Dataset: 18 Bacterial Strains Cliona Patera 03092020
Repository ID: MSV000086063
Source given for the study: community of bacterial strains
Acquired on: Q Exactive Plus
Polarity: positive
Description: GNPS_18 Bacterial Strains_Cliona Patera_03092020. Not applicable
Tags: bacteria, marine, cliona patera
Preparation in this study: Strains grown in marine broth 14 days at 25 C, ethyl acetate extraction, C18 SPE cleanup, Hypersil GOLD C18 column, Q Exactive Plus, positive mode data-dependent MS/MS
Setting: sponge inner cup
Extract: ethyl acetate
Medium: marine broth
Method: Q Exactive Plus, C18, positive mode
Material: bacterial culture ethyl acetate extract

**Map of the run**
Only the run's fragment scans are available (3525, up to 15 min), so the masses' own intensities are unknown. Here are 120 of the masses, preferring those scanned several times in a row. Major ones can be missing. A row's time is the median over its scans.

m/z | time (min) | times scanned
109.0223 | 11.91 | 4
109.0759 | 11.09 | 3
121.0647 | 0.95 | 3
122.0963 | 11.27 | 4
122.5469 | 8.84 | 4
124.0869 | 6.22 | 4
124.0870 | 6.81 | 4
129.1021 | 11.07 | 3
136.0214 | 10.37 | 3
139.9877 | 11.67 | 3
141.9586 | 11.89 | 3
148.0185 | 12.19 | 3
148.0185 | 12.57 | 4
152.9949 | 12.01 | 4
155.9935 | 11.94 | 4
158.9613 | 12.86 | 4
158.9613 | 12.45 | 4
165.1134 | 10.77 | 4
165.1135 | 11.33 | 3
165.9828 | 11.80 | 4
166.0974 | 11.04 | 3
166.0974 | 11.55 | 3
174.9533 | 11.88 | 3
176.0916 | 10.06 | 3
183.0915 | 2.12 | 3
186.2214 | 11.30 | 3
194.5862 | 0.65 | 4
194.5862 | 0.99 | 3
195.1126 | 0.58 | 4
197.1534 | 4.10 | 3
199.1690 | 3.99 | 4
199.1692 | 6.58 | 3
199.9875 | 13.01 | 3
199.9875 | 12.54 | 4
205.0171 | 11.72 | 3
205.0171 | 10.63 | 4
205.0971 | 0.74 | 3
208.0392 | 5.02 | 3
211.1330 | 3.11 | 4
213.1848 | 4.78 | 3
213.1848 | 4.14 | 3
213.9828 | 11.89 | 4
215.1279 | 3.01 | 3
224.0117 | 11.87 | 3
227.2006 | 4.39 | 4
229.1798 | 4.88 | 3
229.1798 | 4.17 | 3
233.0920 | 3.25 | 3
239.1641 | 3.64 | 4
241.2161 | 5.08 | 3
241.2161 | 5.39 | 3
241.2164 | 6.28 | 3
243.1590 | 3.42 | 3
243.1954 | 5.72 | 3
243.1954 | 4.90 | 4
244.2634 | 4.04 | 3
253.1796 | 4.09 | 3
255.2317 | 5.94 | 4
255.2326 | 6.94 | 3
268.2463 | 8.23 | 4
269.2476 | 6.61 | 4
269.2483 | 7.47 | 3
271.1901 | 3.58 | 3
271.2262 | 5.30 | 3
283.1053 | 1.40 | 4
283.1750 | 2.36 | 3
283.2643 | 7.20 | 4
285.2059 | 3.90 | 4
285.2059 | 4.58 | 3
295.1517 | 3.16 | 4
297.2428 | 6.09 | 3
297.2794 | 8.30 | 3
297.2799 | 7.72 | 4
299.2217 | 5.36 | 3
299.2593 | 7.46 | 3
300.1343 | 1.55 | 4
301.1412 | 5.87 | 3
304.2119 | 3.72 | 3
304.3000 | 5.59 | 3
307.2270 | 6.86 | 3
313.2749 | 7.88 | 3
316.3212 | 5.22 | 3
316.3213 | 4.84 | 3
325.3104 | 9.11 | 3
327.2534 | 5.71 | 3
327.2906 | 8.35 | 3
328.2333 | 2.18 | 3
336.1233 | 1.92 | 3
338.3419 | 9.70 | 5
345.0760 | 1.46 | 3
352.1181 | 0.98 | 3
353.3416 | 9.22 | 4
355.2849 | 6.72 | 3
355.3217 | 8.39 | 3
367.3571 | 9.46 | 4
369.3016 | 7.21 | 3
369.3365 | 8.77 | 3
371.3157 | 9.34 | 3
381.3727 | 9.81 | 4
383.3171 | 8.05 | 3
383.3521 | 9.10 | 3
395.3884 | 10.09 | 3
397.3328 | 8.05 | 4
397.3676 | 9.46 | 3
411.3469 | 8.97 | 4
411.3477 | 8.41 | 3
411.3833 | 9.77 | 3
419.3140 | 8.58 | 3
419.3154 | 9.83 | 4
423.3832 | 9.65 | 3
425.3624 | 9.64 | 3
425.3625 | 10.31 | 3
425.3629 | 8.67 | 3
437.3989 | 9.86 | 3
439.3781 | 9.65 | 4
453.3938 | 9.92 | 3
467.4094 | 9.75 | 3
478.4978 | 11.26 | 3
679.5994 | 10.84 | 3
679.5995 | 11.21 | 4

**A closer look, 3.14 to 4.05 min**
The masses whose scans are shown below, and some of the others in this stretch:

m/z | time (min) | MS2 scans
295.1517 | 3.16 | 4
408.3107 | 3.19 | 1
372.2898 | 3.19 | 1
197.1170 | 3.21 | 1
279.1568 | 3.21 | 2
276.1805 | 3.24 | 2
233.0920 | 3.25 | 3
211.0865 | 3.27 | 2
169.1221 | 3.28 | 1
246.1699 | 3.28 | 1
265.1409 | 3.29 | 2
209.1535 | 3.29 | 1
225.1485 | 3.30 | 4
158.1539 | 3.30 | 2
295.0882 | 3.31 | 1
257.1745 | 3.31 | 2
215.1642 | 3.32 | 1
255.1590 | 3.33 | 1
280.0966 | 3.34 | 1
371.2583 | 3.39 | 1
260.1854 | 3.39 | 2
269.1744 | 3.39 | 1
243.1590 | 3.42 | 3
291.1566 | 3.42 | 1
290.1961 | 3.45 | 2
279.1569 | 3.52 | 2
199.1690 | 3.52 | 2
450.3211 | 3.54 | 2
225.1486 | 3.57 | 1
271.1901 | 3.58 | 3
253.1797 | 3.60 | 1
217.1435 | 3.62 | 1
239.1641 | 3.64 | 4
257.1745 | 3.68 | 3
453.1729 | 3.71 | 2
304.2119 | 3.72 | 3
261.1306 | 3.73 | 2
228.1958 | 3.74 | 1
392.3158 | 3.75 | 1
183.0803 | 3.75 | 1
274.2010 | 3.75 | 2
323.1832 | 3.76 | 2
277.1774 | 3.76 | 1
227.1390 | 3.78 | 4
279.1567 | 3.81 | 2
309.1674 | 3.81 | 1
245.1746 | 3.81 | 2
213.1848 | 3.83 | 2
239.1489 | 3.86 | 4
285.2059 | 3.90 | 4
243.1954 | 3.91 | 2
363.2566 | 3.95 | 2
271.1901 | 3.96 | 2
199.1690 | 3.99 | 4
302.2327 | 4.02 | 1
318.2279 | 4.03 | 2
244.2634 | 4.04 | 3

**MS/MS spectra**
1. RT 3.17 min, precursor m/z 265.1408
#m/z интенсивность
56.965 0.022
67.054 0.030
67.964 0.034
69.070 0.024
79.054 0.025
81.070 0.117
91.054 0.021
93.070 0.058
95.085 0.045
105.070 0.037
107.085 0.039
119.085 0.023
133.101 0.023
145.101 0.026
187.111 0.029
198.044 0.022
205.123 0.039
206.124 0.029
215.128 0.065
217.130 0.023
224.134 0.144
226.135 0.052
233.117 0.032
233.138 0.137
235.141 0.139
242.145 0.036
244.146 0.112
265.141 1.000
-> The ion is C13H22NaO4+. This ion alone may not settle the call.

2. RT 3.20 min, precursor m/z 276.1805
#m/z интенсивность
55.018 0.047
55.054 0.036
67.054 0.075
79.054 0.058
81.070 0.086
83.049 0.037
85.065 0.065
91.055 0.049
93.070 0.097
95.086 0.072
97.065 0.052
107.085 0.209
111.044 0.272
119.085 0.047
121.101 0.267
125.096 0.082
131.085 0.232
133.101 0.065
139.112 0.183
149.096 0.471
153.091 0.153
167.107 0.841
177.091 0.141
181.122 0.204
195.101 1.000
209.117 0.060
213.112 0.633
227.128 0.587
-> Likely formula C13H22O5 ([M+NH4]+, ion C13H26NO5+).
Possible structures for C13H22O5 [M+NH4]+ (probability): dimethyl 4-oxoundecanedioate, COC(=O)CCCCCCC(=O)CCC(=O)OC: 43%; dimethyl 6-oxoundecanedioate, COC(=O)CCCCC(=O)CCCCC(=O)OC: 9%; dimethyl 5-oxoundecanedioate, COC(=O)CCCCCC(=O)CCCC(=O)OC: 6%; dimethyl 2-(4-oxobutyl)heptanedioate, COC(=O)CCCCC(CCCC=O)C(=O)OC: 6%; other: 36%
Peak formulas, by exact mass: 55.018 C3H3O+; 67.054 C5H7+; 79.054 C6H7+; 81.070 C6H9+ (loss of C7H17NO5); 85.065 C5H9O+ (loss of C8H17NO4); 91.055 C7H7+; 93.070 C7H9+; 95.086 C7H11+ (loss of C6H15NO5); 97.065 C6H9O+ (loss of C7H17NO4); 107.085 C8H11+; 111.044 C6H7O2+; 119.085 C9H11+; 125.096 C8H13O+ (loss of C5H13NO4); 131.085 C10H11+; 133.101 C10H13+; 139.112 C9H15O+ (loss of C4H11NO4); 149.096 C10H13O+; 167.107 C10H15O2+; 177.091 C11H13O2+; 181.122 C11H17O2+; 195.101 C11H15O3+; 209.117 C12H17O3+; 213.112 C11H17O4+; 227.128 C12H19O4+

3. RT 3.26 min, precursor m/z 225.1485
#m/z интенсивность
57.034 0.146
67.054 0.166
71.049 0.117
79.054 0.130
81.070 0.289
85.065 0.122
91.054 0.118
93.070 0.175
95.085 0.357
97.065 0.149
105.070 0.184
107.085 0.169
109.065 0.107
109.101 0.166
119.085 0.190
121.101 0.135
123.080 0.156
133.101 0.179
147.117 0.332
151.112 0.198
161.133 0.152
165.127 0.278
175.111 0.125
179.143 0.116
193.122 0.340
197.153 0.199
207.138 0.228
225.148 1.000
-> The ion is C13H21O3+.
Peak formulas, by exact mass: 57.034 C3H5O+ (loss of C10H16O2); 67.054 C5H7+ (loss of C8H14O3); 71.049 C4H7O+ (loss of C9H14O2); 79.054 C6H7+ (loss of C7H14O3); 81.070 C6H9+ (loss of C7H12O3); 85.065 C5H9O+ (loss of C8H12O2); 91.054 C7H7+ (loss of C6H14O3); 93.070 C7H9+ (loss of C6H12O3); 95.085 C7H11+ (loss of C6H10O3); 97.065 C6H9O+ (loss of C7H12O2); 105.070 C8H9+ (loss of C5H12O3); 107.085 C8H11+ (loss of C5H10O3); 109.065 C7H9O+ (loss of C6H12O2); 109.101 C8H13+ (loss of C5H8O3); 119.085 C9H11+ (loss of C4H10O3); 123.080 C8H11O+ (loss of C5H10O2); 133.101 C10H13+ (loss of C3H8O3); 147.117 C11H15+ (loss of C2H6O3); 151.112 C10H15O+ (loss of C3H6O2); 161.133 C12H17+ (loss of CH2O2 + H2O); 165.127 C11H17O+ (loss of C2H4O2); 175.111 C12H15O+; 179.143 C12H19O+ (loss of CH2O2); 193.122 C12H17O2+ (loss of CH4O); 197.153 C12H21O2+ (loss of CO); 207.138 C13H19O2+ (loss of H2O); 225.148 C13H21O3+ (precursor)

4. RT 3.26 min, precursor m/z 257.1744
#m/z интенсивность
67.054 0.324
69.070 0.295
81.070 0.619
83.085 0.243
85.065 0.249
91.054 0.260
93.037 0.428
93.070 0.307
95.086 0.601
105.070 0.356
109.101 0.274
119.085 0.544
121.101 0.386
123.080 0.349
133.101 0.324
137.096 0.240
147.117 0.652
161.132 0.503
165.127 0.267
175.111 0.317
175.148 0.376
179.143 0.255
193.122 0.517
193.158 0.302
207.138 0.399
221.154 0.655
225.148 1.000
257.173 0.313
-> Likely formula C14H24O4 ([M+H]+, ion C14H25O4+).
Peak formulas, by exact mass: 67.054 C5H7+ (loss of C9H18O4); 69.070 C5H9+ (loss of C9H16O4); 81.070 C6H9+ (loss of C8H16O4); 83.085 C6H11+ (loss of C8H14O4); 85.065 C5H9O+ (loss of C9H16O3); 91.054 C7H7+; 93.070 C7H9+ (loss of C7H16O4); 95.086 C7H11+ (loss of C7H14O4); 105.070 C8H9+; 109.101 C8H13+ (loss of C6H12O4); 119.085 C9H11+; 123.080 C8H11O+ (loss of C6H14O3); 133.101 C10H13+; 137.096 C9H13O+ (loss of C5H12O3); 147.117 C11H15+; 161.132 C12H17+; 165.127 C11H17O+ (loss of C3H8O3); 175.111 C12H15O+; 175.148 C13H19+; 179.143 C12H19O+ (loss of C2H6O3); 193.122 C12H17O2+; 193.158 C13H21O+ (loss of CH2O2 + H2O); 207.138 C13H19O2+; 221.154 C14H21O2+ (loss of 2 H2O); 225.148 C13H21O3+ (loss of CH4O); 257.173 C14H25O4+ (precursor)

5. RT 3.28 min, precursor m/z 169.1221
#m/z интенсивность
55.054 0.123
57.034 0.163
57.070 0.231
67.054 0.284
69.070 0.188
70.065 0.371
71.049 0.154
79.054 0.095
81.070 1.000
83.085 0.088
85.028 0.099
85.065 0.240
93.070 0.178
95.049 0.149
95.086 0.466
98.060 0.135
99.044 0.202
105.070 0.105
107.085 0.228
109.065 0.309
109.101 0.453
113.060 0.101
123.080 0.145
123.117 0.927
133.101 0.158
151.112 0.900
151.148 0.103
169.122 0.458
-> Neutral losses: H2O to 151.112, 2 H2O to 133.101, CH2O2 to 123.117, C2H4O2 to 109.101. By mass alone: 151.112 C10H15O+, 123.117 C9H15+, 109.101 C8H13+, 107.085 C8H11+, 99.044 C5H7O2+, 98.060 C5H8NO+, 95.086 C7H11+, 95.049 C6H7O+, 93.070 C7H9+, 85.065 C5H9O+, 85.028 C4H5O2+, 83.085 C6H11+, 81.070 C6H9+, 79.054 C6H7+, 71.049 C4H7O+, 69.070 C5H9+, 67.054 C5H7+, 57.070 C4H9+, 57.034 C3H5O+, 55.054 C4H7+.

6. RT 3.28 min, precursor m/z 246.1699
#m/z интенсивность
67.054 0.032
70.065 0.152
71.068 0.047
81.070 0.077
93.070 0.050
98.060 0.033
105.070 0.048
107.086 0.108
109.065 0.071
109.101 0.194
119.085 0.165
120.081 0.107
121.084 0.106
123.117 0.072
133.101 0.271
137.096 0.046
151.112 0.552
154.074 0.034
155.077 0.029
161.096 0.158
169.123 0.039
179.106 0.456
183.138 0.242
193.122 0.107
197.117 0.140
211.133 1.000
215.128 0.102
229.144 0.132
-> The ion is C12H24NO4+.
Peak formulas, by exact mass: 81.070 C6H9+ (loss of C6H15NO4); 93.070 C7H9+; 105.070 C8H9+; 107.086 C8H11+; 109.065 C7H9O+; 109.101 C8H13+ (loss of C4H11NO4); 119.085 C9H11+; 123.117 C9H15+ (loss of C3H9NO4); 133.101 C10H13+; 137.096 C9H13O+; 151.112 C10H15O+; 161.096 C11H13O+; 179.106 C11H15O2+; 183.138 C11H19O2+ (loss of CH5NO2); 193.122 C12H17O2+ (loss of 2 H2O + NH3); 197.117 C11H17O3+; 211.133 C12H19O3+ (loss of H2O + NH3); 215.128 C11H19O4+ (loss of CH5N); 229.144 C12H21O4+ (loss of NH3)

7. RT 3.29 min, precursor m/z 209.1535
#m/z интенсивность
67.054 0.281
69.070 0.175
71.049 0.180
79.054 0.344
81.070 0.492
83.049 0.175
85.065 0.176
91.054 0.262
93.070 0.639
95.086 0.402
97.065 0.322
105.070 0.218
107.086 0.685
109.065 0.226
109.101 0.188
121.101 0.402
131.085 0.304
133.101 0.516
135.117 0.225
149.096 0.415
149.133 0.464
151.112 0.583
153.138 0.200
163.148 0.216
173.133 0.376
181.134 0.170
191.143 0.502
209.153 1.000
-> The ion is C13H21O2+.
Peak formulas, by exact mass: 67.054 C5H7+ (loss of C8H14O2); 69.070 C5H9+ (loss of C8H12O2); 71.049 C4H7O+ (loss of C9H14O); 79.054 C6H7+ (loss of C7H14O2); 81.070 C6H9+ (loss of C7H12O2); 83.049 C5H7O+ (loss of C8H14O); 85.065 C5H9O+ (loss of C8H12O); 91.054 C7H7+ (loss of C6H14O2); 93.070 C7H9+ (loss of C6H12O2); 95.086 C7H11+ (loss of C6H10O2); 97.065 C6H9O+ (loss of C7H12O); 105.070 C8H9+ (loss of C5H12O2); 107.086 C8H11+ (loss of C5H10O2); 109.065 C7H9O+ (loss of C6H12O); 109.101 C8H13+ (loss of C5H8O2); 131.085 C10H11+; 133.101 C10H13+ (loss of C3H8O2); 135.117 C10H15+ (loss of C3H6O2); 149.096 C10H13O+ (loss of C3H8O); 149.133 C11H17+ (loss of C2H4O2); 151.112 C10H15O+ (loss of C3H6O); 163.148 C12H19+ (loss of CH2O2); 173.133 C13H17+ (loss of 2 H2O); 191.143 C13H19O+ (loss of H2O); 209.153 C13H21O2+ (precursor)

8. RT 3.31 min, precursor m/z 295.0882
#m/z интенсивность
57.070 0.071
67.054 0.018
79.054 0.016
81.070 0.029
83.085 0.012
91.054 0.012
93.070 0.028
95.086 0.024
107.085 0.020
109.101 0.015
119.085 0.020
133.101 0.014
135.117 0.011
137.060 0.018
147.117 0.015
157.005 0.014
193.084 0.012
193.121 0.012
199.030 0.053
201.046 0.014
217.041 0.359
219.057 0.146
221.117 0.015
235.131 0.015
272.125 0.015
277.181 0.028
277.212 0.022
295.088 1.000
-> Likely formula C18H15O2P ([M+H]+, ion C18H16O2P+). Likely class: Benzene and substituted derivatives.
Possible structures for C18H15O2P [M+H]+ (probability): O=P(c1ccccc1)(c1ccccc1)c1ccccc1O: 24%; Phenol, 4-(diphenylphosphinyl)-, O=P(c1ccccc1)(c1ccccc1)c1ccc(O)cc1: 14%; other: 62%
Peak formulas, by exact mass: 217.041 C12H10O2P+ (loss of C6H6); 219.057 C12H12O2P+ (loss of C6H4); 295.088 C18H16O2P+ (precursor)

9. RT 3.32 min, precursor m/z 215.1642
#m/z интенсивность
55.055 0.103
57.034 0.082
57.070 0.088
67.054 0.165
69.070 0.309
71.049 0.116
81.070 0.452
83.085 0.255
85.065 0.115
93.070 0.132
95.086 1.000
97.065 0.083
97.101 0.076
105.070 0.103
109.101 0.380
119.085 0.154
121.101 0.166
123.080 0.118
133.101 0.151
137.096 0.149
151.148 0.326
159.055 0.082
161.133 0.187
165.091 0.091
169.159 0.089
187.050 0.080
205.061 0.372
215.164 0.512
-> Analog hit: Dodecanedioic acid | O=C(O)CCCCCCCCCCC(=O)O | [M+H-H2O]+ | delta +2.0157 | +H2. That gives C12H23O3+. The scaffold is a hypothesis.
Peak formulas, by exact mass: 55.055 C4H7+ (loss of C8H16O3); 57.034 C3H5O+ (loss of C9H18O2); 57.070 C4H9+ (loss of C8H14O3); 67.054 C5H7+ (loss of C7H16O3); 69.070 C5H9+ (loss of C7H14O3); 71.049 C4H7O+ (loss of C8H16O2); 81.070 C6H9+ (loss of C6H14O3); 83.085 C6H11+ (loss of C6H12O3); 85.065 C5H9O+ (loss of C7H14O2); 93.070 C7H9+; 95.086 C7H11+ (loss of C5H12O3); 97.065 C6H9O+ (loss of C6H14O2); 97.101 C7H13+ (loss of C5H10O3); 105.070 C8H9+; 109.101 C8H13+ (loss of C4H10O3); 119.085 C9H11+; 133.101 C10H13+; 151.148 C11H19+ (loss of CH2O2 + H2O); 161.133 C12H17+ (loss of 3 H2O); 169.159 C11H21O+ (loss of CH2O2); 215.164 C12H23O3+ (precursor)

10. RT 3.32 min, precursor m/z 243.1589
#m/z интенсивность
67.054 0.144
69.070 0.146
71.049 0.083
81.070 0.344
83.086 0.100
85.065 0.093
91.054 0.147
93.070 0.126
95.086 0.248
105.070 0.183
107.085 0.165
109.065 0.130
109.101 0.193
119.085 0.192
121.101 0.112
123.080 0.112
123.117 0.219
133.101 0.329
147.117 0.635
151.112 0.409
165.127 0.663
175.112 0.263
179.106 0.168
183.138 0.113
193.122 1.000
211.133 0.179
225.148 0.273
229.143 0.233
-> The ion is C13H23O4+.
Peak formulas, by exact mass: 67.054 C5H7+ (loss of C8H16O4); 69.070 C5H9+ (loss of C8H14O4); 71.049 C4H7O+ (loss of C9H16O3); 81.070 C6H9+ (loss of C7H14O4); 83.086 C6H11+ (loss of C7H12O4); 85.065 C5H9O+ (loss of C8H14O3); 91.054 C7H7+; 93.070 C7H9+ (loss of C6H14O4); 95.086 C7H11+ (loss of C6H12O4); 105.070 C8H9+; 107.085 C8H11+ (loss of C5H12O4); 109.065 C7H9O+ (loss of C6H14O3); 109.101 C8H13+ (loss of C5H10O4); 119.085 C9H11+; 123.080 C8H11O+ (loss of C5H12O3); 123.117 C9H15+ (loss of C4H8O4); 133.101 C10H13+; 147.117 C11H15+; 151.112 C10H15O+ (loss of C3H8O3); 165.127 C11H17O+ (loss of C2H6O3); 175.112 C12H15O+; 179.106 C11H15O2+; 183.138 C11H19O2+ (loss of C2H4O2); 193.122 C12H17O2+; 211.133 C12H19O3+ (loss of CH4O); 225.148 C13H21O3+ (loss of H2O); 229.143 C12H21O4+ (loss of CH2)

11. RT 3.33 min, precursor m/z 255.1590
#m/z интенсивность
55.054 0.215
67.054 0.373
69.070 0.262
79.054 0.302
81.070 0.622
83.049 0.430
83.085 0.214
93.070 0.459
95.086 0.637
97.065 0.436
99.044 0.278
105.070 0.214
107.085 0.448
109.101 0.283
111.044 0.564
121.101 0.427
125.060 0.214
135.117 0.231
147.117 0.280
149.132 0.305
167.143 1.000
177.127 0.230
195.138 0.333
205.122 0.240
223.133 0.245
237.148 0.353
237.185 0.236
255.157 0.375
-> Likely formula C14H22O4 ([M+H]+, ion C14H23O4+).
Peak formulas, by exact mass: 55.054 C4H7+; 67.054 C5H7+ (loss of C9H16O4); 69.070 C5H9+ (loss of C9H14O4); 79.054 C6H7+ (loss of C8H16O4); 81.070 C6H9+ (loss of C8H14O4); 83.049 C5H7O+ (loss of C9H16O3); 83.085 C6H11+ (loss of C8H12O4); 93.070 C7H9+ (loss of C7H14O4); 95.086 C7H11+ (loss of C7H12O4); 97.065 C6H9O+ (loss of C8H14O3); 99.044 C5H7O2+ (loss of C9H16O2); 105.070 C8H9+ (loss of C6H14O4); 107.085 C8H11+ (loss of C6H12O4); 109.101 C8H13+ (loss of C6H10O4); 111.044 C6H7O2+ (loss of C8H16O2); 125.060 C7H9O2+ (loss of C7H14O2); 135.117 C10H15+ (loss of C4H8O4); 147.117 C11H15+ (loss of C3H8O4); 149.132 C11H17+ (loss of C3H6O4); 167.143 C11H19O+ (loss of C3H4O3); 177.127 C12H17O+ (loss of C2H6O3); 195.138 C12H19O2+ (loss of C2H4O2); 205.122 C13H17O2+; 223.133 C13H19O3+ (loss of CH4O); 237.148 C14H21O3+ (loss of H2O); 255.157 C14H23O4+ (precursor)

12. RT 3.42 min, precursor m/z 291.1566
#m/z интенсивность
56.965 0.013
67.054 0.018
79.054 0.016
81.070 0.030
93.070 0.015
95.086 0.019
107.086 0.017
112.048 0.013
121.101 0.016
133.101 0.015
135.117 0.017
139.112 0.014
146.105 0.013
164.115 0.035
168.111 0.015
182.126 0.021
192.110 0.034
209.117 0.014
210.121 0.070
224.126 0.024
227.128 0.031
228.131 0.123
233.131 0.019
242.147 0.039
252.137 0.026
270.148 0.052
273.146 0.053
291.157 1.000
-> Best ion formula, uncertain: C15H24NaO4+.

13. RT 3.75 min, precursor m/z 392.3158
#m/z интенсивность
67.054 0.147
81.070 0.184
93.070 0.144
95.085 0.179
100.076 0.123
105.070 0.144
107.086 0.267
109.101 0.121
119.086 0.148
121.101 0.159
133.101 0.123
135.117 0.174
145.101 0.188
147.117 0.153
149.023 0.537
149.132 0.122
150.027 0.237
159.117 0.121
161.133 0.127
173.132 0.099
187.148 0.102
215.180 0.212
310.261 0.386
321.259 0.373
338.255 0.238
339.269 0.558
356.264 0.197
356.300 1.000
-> Likely formula C24H41NO3 ([M+H]+, ion C24H42NO3+). Likely class: Steroids and steroid derivatives.
Possible structures for C24H41NO3 [M+H]+ (probability): CC(CCC(N)=O)C1CCC2C3CCC4CC(O)CCC4(C)C3CC(O)C12C: 27%; CC(CCC(N)=O)C1CCC2C3C(O)CC4CC(O)CCC4(C)C3CCC12C: 7%; other: 66%
Peak formulas, by exact mass: 67.054 C5H7+; 81.070 C6H9+; 93.070 C7H9+; 95.085 C7H11+; 100.076 C5H10NO+; 105.070 C8H9+; 107.086 C8H11+; 109.101 C8H13+; 119.086 C9H11+; 133.101 C10H13+; 135.117 C10H15+; 145.101 C11H13+; 147.117 C11H15+; 149.023 C8H5O3+; 149.132 C11H17+; 159.117 C12H15+; 161.133 C12H17+; 173.132 C13H17+; 187.148 C14H19+; 215.180 C16H23+ (loss of C8H19NO3); 321.259 C24H33+; 339.269 C24H35O+ (loss of 2 H2O + NH3)

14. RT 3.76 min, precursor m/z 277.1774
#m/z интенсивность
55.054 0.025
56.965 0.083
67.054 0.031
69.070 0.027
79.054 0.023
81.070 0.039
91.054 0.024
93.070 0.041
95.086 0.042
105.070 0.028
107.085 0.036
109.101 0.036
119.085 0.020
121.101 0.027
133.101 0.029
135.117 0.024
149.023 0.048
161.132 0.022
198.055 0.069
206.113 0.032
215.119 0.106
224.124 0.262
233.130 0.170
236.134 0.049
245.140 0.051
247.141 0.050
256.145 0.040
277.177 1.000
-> The ion is C15H26NaO3+. This ion alone may not settle the call.

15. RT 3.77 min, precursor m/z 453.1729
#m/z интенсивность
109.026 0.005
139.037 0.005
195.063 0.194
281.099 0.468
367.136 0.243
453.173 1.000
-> Tentatively CC1CC(=O)OC(C)CC(=O)OC(C)CC(=O)OC(C)CC(=O)OC(C)CC(=O)O1 (C20H30O10, [M+Na]+). Likely class: Carboxylic acids and derivatives.
Possible structures for C20H30O10 [M+Na]+ (probability): CC1CC(=O)OC(C)CC(=O)OC(C)CC(=O)OC(C)CC(=O)OC(C)CC(=O)O1: 51%; CCC1OC(=O)C(CC)OC(=O)C(CC)OC(=O)C(CC)OC(=O)C(CC)OC1=O: 4%; other: 45%
Peak formulas, by exact mass: 195.063 C8H12NaO4+; 281.099 C12H18NaO6+ (loss of C8H12O4); 367.136 C16H24NaO8+ (loss of C4H6O2); 453.173 C20H30NaO10+ (precursor)

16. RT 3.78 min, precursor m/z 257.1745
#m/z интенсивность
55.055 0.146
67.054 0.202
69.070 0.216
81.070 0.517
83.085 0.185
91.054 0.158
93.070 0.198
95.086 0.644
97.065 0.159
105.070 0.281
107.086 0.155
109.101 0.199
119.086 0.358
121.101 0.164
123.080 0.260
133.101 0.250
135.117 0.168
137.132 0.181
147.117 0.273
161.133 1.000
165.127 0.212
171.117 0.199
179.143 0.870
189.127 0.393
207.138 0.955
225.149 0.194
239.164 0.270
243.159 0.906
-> Tentatively the lipid FA 13:2;O2 methyl ester (C14H24O4, [M+H]+).
Peak formulas, by exact mass: 55.055 C4H7+; 67.054 C5H7+ (loss of C9H18O4); 69.070 C5H9+ (loss of C9H16O4); 81.070 C6H9+ (loss of C8H16O4); 83.085 C6H11+ (loss of C8H14O4); 91.054 C7H7+; 93.070 C7H9+ (loss of C7H16O4); 95.086 C7H11+ (loss of C7H14O4); 97.065 C6H9O+ (loss of C8H16O3); 105.070 C8H9+; 107.086 C8H11+ (loss of C6H14O4); 109.101 C8H13+ (loss of C6H12O4); 119.086 C9H11+; 123.080 C8H11O+ (loss of C6H14O3); 133.101 C10H13+; 135.117 C10H15+ (loss of C4H10O4); 137.132 C10H17+ (loss of C4H8O4); 147.117 C11H15+; 161.133 C12H17+; 165.127 C11H17O+ (loss of C3H8O3); 171.117 C13H15+; 179.143 C12H19O+ (loss of C2H6O3); 189.127 C13H17O+; 207.138 C13H19O2+; 225.149 C13H21O3+ (loss of CH4O); 239.164 C14H23O3+ (loss of H2O); 243.159 C13H23O4+ (loss of CH2)

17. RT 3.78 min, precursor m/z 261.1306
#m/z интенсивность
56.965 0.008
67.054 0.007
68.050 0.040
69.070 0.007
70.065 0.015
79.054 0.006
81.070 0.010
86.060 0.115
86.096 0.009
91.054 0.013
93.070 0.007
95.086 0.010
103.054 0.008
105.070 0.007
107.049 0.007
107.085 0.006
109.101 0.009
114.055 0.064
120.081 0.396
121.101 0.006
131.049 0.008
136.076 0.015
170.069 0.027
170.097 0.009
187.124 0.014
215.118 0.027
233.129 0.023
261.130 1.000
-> By mass alone: 120.081 C8H10N+, 114.055 C5H8NO2+, 86.060 C4H8NO+, 68.050 C4H6N+.

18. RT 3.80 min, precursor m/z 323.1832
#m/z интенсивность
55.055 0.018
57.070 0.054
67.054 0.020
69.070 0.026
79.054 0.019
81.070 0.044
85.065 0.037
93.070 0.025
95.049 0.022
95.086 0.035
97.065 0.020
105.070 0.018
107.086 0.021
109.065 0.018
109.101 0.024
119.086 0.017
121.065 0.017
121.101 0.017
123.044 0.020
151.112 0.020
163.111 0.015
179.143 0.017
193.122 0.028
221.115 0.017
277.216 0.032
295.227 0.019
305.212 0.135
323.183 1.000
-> The ion is C16H28NaO5+. This ion alone may not settle the call.
Peak formulas, by exact mass: 55.055 C4H7+; 57.070 C4H9+; 67.054 C5H7+; 69.070 C5H9+; 79.054 C6H7+; 81.070 C6H9+; 85.065 C5H9O+; 93.070 C7H9+; 95.049 C6H7O+; 95.086 C7H11+; 97.065 C6H9O+; 105.070 C8H9+; 107.086 C8H11+; 109.065 C7H9O+; 109.101 C8H13+; 119.086 C9H11+; 121.065 C8H9O+; 123.044 C7H7O2+; 151.112 C10H15O+ (loss of C6H13NaO4); 163.111 C11H15O+; 179.143 C12H19O+ (loss of C4H9NaO4); 193.122 C12H17O2+; 221.115 C11H18NaO3+ (loss of C5H10O2); 323.183 C16H28NaO5+ (precursor)

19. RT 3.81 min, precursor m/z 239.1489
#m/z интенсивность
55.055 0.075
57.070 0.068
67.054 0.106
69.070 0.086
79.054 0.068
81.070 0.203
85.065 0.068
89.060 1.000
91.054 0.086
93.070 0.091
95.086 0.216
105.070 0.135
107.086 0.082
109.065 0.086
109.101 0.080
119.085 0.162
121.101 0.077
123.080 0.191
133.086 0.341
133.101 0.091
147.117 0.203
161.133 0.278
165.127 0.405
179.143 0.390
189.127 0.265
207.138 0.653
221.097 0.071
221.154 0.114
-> [M+H]+ of C10H22O6; a weak lead is pentaethylene glycol, OCCOCCOCCOCCOCCO or something close to it.
Possible structures for C10H22O6 [M+H]+ (probability): pentaethylene glycol, OCCOCCOCCOCCOCCO: 47%; OCCOCC(COCCO)COCCO: 3%; other: 50%
Peak formulas, by exact mass: 55.055 C4H7+; 57.070 C4H9+ (loss of C6H14O6); 67.054 C5H7+; 69.070 C5H9+; 79.054 C6H7+; 81.070 C6H9+; 85.065 C5H9O+; 89.060 C4H9O2+ (loss of C6H14O4); 91.054 C7H7+; 93.070 C7H9+; 95.086 C7H11+; 105.070 C8H9+; 107.086 C8H11+; 109.065 C7H9O+; 109.101 C8H13+; 119.085 C9H11+; 123.080 C8H11O+; 133.086 C6H13O3+ (loss of C4H10O3)

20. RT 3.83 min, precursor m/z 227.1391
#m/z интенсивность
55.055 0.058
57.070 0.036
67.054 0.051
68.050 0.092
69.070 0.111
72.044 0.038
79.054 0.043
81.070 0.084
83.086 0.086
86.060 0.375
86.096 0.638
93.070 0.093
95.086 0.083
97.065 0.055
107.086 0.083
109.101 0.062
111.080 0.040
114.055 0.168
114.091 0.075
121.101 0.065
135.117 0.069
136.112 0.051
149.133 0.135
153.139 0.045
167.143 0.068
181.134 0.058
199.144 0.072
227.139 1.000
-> [M+H]+ of C11H18N2O3; a weak lead is cyclo(L-Leu-L-4-Hyp), CC(C)CC1NC(=O)C2CC(O)CN2C1=O or something close to it. Likely class: Carboxylic acids and derivatives.
Possible structures for C11H18N2O3 [M+H]+ (probability): cyclo(L-Leu-L-4-Hyp), CC(C)CC1NC(=O)C2CC(O)CN2C1=O: 10%; CC(C)CC1NC(=O)C2C(O)CCN2C1=O: 6%; CCC(C)C1NC(=O)C2CC(O)CN2C1=O: 5%; CCC(C)C1NC(=O)C2C(O)CCN2C1=O: 5%; other: 74%
Peak formulas, by exact mass: 55.055 C4H7+ (loss of C7H12N2O3); 57.070 C4H9+ (loss of C7H10N2O3); 67.054 C5H7+ (loss of C6H12N2O3); 68.050 C4H6N+ (loss of C7H13NO3); 69.070 C5H9+ (loss of C6H10N2O3); 72.044 C3H6NO+ (loss of C8H13NO2); 79.054 C6H7+ (loss of C5H12N2O3); 81.070 C6H9+ (loss of C5H10N2O3); 83.086 C6H11+ (loss of C5H8N2O3); 86.060 C4H8NO+ (loss of C7H11NO2); 86.096 C5H12N+ (loss of C6H7NO3); 93.070 C7H9+ (loss of C4H10N2O3); 95.086 C7H11+ (loss of C4H8N2O3); 97.065 C6H9O+ (loss of C5H10N2O2); 107.086 C8H11+ (loss of C3H8N2O3); 109.101 C8H13+ (loss of C3H6N2O3); 111.080 C7H11O+ (loss of C4H8N2O2); 114.055 C5H8NO2+ (loss of C6H11NO); 114.091 C6H12NO+ (loss of C5H7NO2); 135.117 C10H15+ (loss of CH4N2O3); 136.112 C9H14N+ (loss of C2H5NO3); 153.139 C9H17N2+ (loss of C2H2O3); 181.134 C10H17N2O+ (loss of CH2O2); 199.144 C10H19N2O2+ (loss of CO); 227.139 C11H19N2O3+ (precursor)

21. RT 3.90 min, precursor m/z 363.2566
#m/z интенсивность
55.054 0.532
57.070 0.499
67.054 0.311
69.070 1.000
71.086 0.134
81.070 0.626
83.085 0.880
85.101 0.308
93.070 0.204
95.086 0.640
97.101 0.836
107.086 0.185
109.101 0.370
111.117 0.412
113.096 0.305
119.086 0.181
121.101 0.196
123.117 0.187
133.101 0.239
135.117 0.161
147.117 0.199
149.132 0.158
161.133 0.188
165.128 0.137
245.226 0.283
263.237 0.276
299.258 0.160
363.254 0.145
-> By mass alone: 161.133 C12H17+, 149.132 C11H17+, 147.117 C11H15+, 135.117 C10H15+, 133.101 C10H13+, 123.117 C9H15+, 119.086 C9H11+, 111.117 C8H15+, 109.101 C8H13+, 107.086 C8H11+, 97.101 C7H13+, 95.086 C7H11+, 93.070 C7H9+, 85.101 C6H13+, 83.085 C6H11+, 81.070 C6H9+, 71.086 C5H11+, 69.070 C5H9+, 67.054 C5H7+, 57.070 C4H9+, 55.054 C4H7+. Candidate ion formulas, none certain: C19H39O4S+, score 0.45.

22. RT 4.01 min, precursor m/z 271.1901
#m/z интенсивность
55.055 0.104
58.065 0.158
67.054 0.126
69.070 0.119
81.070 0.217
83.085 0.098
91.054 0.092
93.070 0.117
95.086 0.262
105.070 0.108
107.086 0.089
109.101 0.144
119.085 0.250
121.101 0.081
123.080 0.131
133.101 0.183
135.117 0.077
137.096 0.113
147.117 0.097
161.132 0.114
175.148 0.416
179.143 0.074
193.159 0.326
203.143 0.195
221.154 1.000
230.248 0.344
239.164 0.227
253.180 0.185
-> Likely formula C15H26O4 ([M+H]+, ion C15H27O4+).
Peak formulas, by exact mass: 55.055 C4H7+; 67.054 C5H7+; 69.070 C5H9+; 81.070 C6H9+ (loss of C9H18O4); 83.085 C6H11+ (loss of C9H16O4); 91.054 C7H7+; 93.070 C7H9+ (loss of C8H18O4); 95.086 C7H11+ (loss of C8H16O4); 105.070 C8H9+; 107.086 C8H11+ (loss of C7H16O4); 109.101 C8H13+ (loss of C7H14O4); 119.085 C9H11+; 123.080 C8H11O+ (loss of C7H16O3); 133.101 C10H13+; 135.117 C10H15+ (loss of C5H12O4); 137.096 C9H13O+ (loss of C6H14O3); 147.117 C11H15+; 161.132 C12H17+; 175.148 C13H19+; 179.143 C12H19O+ (loss of C3H8O3); 193.159 C13H21O+ (loss of C2H6O3); 203.143 C14H19O+; 221.154 C14H21O2+; 239.164 C14H23O3+ (loss of CH4O); 253.180 C15H25O3+ (loss of H2O)

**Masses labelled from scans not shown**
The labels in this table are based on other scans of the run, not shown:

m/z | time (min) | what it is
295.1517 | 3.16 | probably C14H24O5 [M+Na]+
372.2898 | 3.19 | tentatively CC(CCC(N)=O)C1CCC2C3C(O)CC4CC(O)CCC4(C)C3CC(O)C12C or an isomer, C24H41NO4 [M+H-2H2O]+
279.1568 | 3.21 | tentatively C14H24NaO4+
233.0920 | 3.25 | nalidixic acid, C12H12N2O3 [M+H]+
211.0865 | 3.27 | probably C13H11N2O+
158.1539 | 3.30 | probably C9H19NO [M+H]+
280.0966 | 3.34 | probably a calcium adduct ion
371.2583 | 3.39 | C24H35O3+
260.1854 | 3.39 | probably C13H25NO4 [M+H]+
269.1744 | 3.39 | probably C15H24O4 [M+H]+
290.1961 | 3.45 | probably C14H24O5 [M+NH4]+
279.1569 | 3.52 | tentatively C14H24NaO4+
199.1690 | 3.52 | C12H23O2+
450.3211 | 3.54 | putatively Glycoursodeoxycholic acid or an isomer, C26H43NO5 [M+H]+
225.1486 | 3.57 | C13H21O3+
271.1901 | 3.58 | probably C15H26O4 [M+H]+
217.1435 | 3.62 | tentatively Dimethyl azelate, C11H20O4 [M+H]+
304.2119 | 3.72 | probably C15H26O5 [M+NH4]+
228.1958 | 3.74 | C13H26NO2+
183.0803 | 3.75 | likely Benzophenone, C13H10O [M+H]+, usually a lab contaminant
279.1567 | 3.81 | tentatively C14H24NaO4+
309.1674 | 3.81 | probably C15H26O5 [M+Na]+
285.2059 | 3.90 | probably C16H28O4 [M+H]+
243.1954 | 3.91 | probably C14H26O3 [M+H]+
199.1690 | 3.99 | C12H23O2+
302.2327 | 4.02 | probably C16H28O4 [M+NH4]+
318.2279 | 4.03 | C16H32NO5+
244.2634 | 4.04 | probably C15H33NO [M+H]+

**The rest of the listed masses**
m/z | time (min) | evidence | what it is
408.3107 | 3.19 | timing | probably [M+H]+ of the molecule that gives 372.2898 (C24H41NO4)
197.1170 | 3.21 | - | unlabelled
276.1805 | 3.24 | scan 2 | probably C13H22O5 [M+NH4]+
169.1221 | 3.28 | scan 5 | unlabelled
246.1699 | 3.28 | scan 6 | C12H24NO4+
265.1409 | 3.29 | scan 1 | probably C13H22NaO4+
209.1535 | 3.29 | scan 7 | C13H21O2+
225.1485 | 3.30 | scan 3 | C13H21O3+
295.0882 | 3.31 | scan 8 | probably C18H15O2P [M+H]+
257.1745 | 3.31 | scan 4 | probably C14H24O4 [M+H]+
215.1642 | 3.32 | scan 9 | C12H23O3+
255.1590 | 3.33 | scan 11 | probably C14H22O4 [M+H]+
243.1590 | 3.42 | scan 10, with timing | probably [M+H-NH3]+ of the molecule that gives 260.1854 (C13H25NO4)
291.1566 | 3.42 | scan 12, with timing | probably [M+Na]+ of the molecule that gives 269.1744 (C15H24O4)
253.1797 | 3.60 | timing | probably [M+H-H2O]+ of the molecule that gives 271.1901 (C15H26O4)
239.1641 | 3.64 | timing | probably [M+H-H2O]+ of the molecule that gives 257.1745 (tentatively FA 13:2;O2 methyl ester)
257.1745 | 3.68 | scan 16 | tentatively FA 13:2;O2 methyl ester, C14H24O4 [M+H]+
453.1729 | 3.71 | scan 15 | tentatively CC1CC(=O)OC(C)CC(=O)OC(C)CC(=O)OC(C)CC(=O)OC(C)CC(=O)O1, C20H30O10 [M+Na]+, usually a lab contaminant
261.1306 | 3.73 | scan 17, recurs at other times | unlabelled (perhaps background, or a peak's tail)
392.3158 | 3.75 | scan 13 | probably C24H41NO3 [M+H]+
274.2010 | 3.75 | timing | probably [M+NH4]+ of the molecule that gives 257.1745 (tentatively FA 13:2;O2 methyl ester)
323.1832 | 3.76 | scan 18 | probably C16H28NaO5+
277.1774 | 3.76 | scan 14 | probably C15H26NaO3+
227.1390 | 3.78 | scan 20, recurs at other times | tentatively cyclo(L-Leu-L-4-Hyp) or an isomer, C11H18N2O3 [M+H]+ (perhaps background, or a peak's tail)
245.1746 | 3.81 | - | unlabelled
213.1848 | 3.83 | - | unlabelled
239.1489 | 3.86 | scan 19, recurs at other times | tentatively pentaethylene glycol or an isomer, C10H22O6 [M+H]+, usually a lab contaminant (perhaps background, or a peak's tail)
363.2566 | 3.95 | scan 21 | unlabelled
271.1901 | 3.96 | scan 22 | probably C15H26O4 [M+H]+

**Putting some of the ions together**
- At 3.19 min, 2 masses probably come from one molecule, tentatively CC(CCC(N)=O)C1CCC2C3C(O)CC4CC(O)CCC4(C)C3CC(O)C12C or an isomer (C24H41NO4): 372.2898 [M+H-2H2O]+ and 408.3107 [M+H]+.
- At 3.39 min, 2 masses probably come from one molecule, C13H25NO4: 260.1854 [M+H]+ and 243.1590 [M+H-NH3]+.
- At 3.39 min, 2 masses probably come from one molecule, C15H24O4: 269.1744 [M+H]+ and 291.1566 [M+Na]+.
- At 3.58 min, 2 masses probably come from one molecule, C15H26O4: 271.1901 [M+H]+ and 253.1797 [M+H-H2O]+.
- At 3.68 min, 3 masses probably come from one molecule, tentatively FA 13:2;O2 methyl ester (C14H24O4): 257.1745 [M+H]+, 274.2010 [M+NH4]+ and 239.1641 [M+H-H2O]+.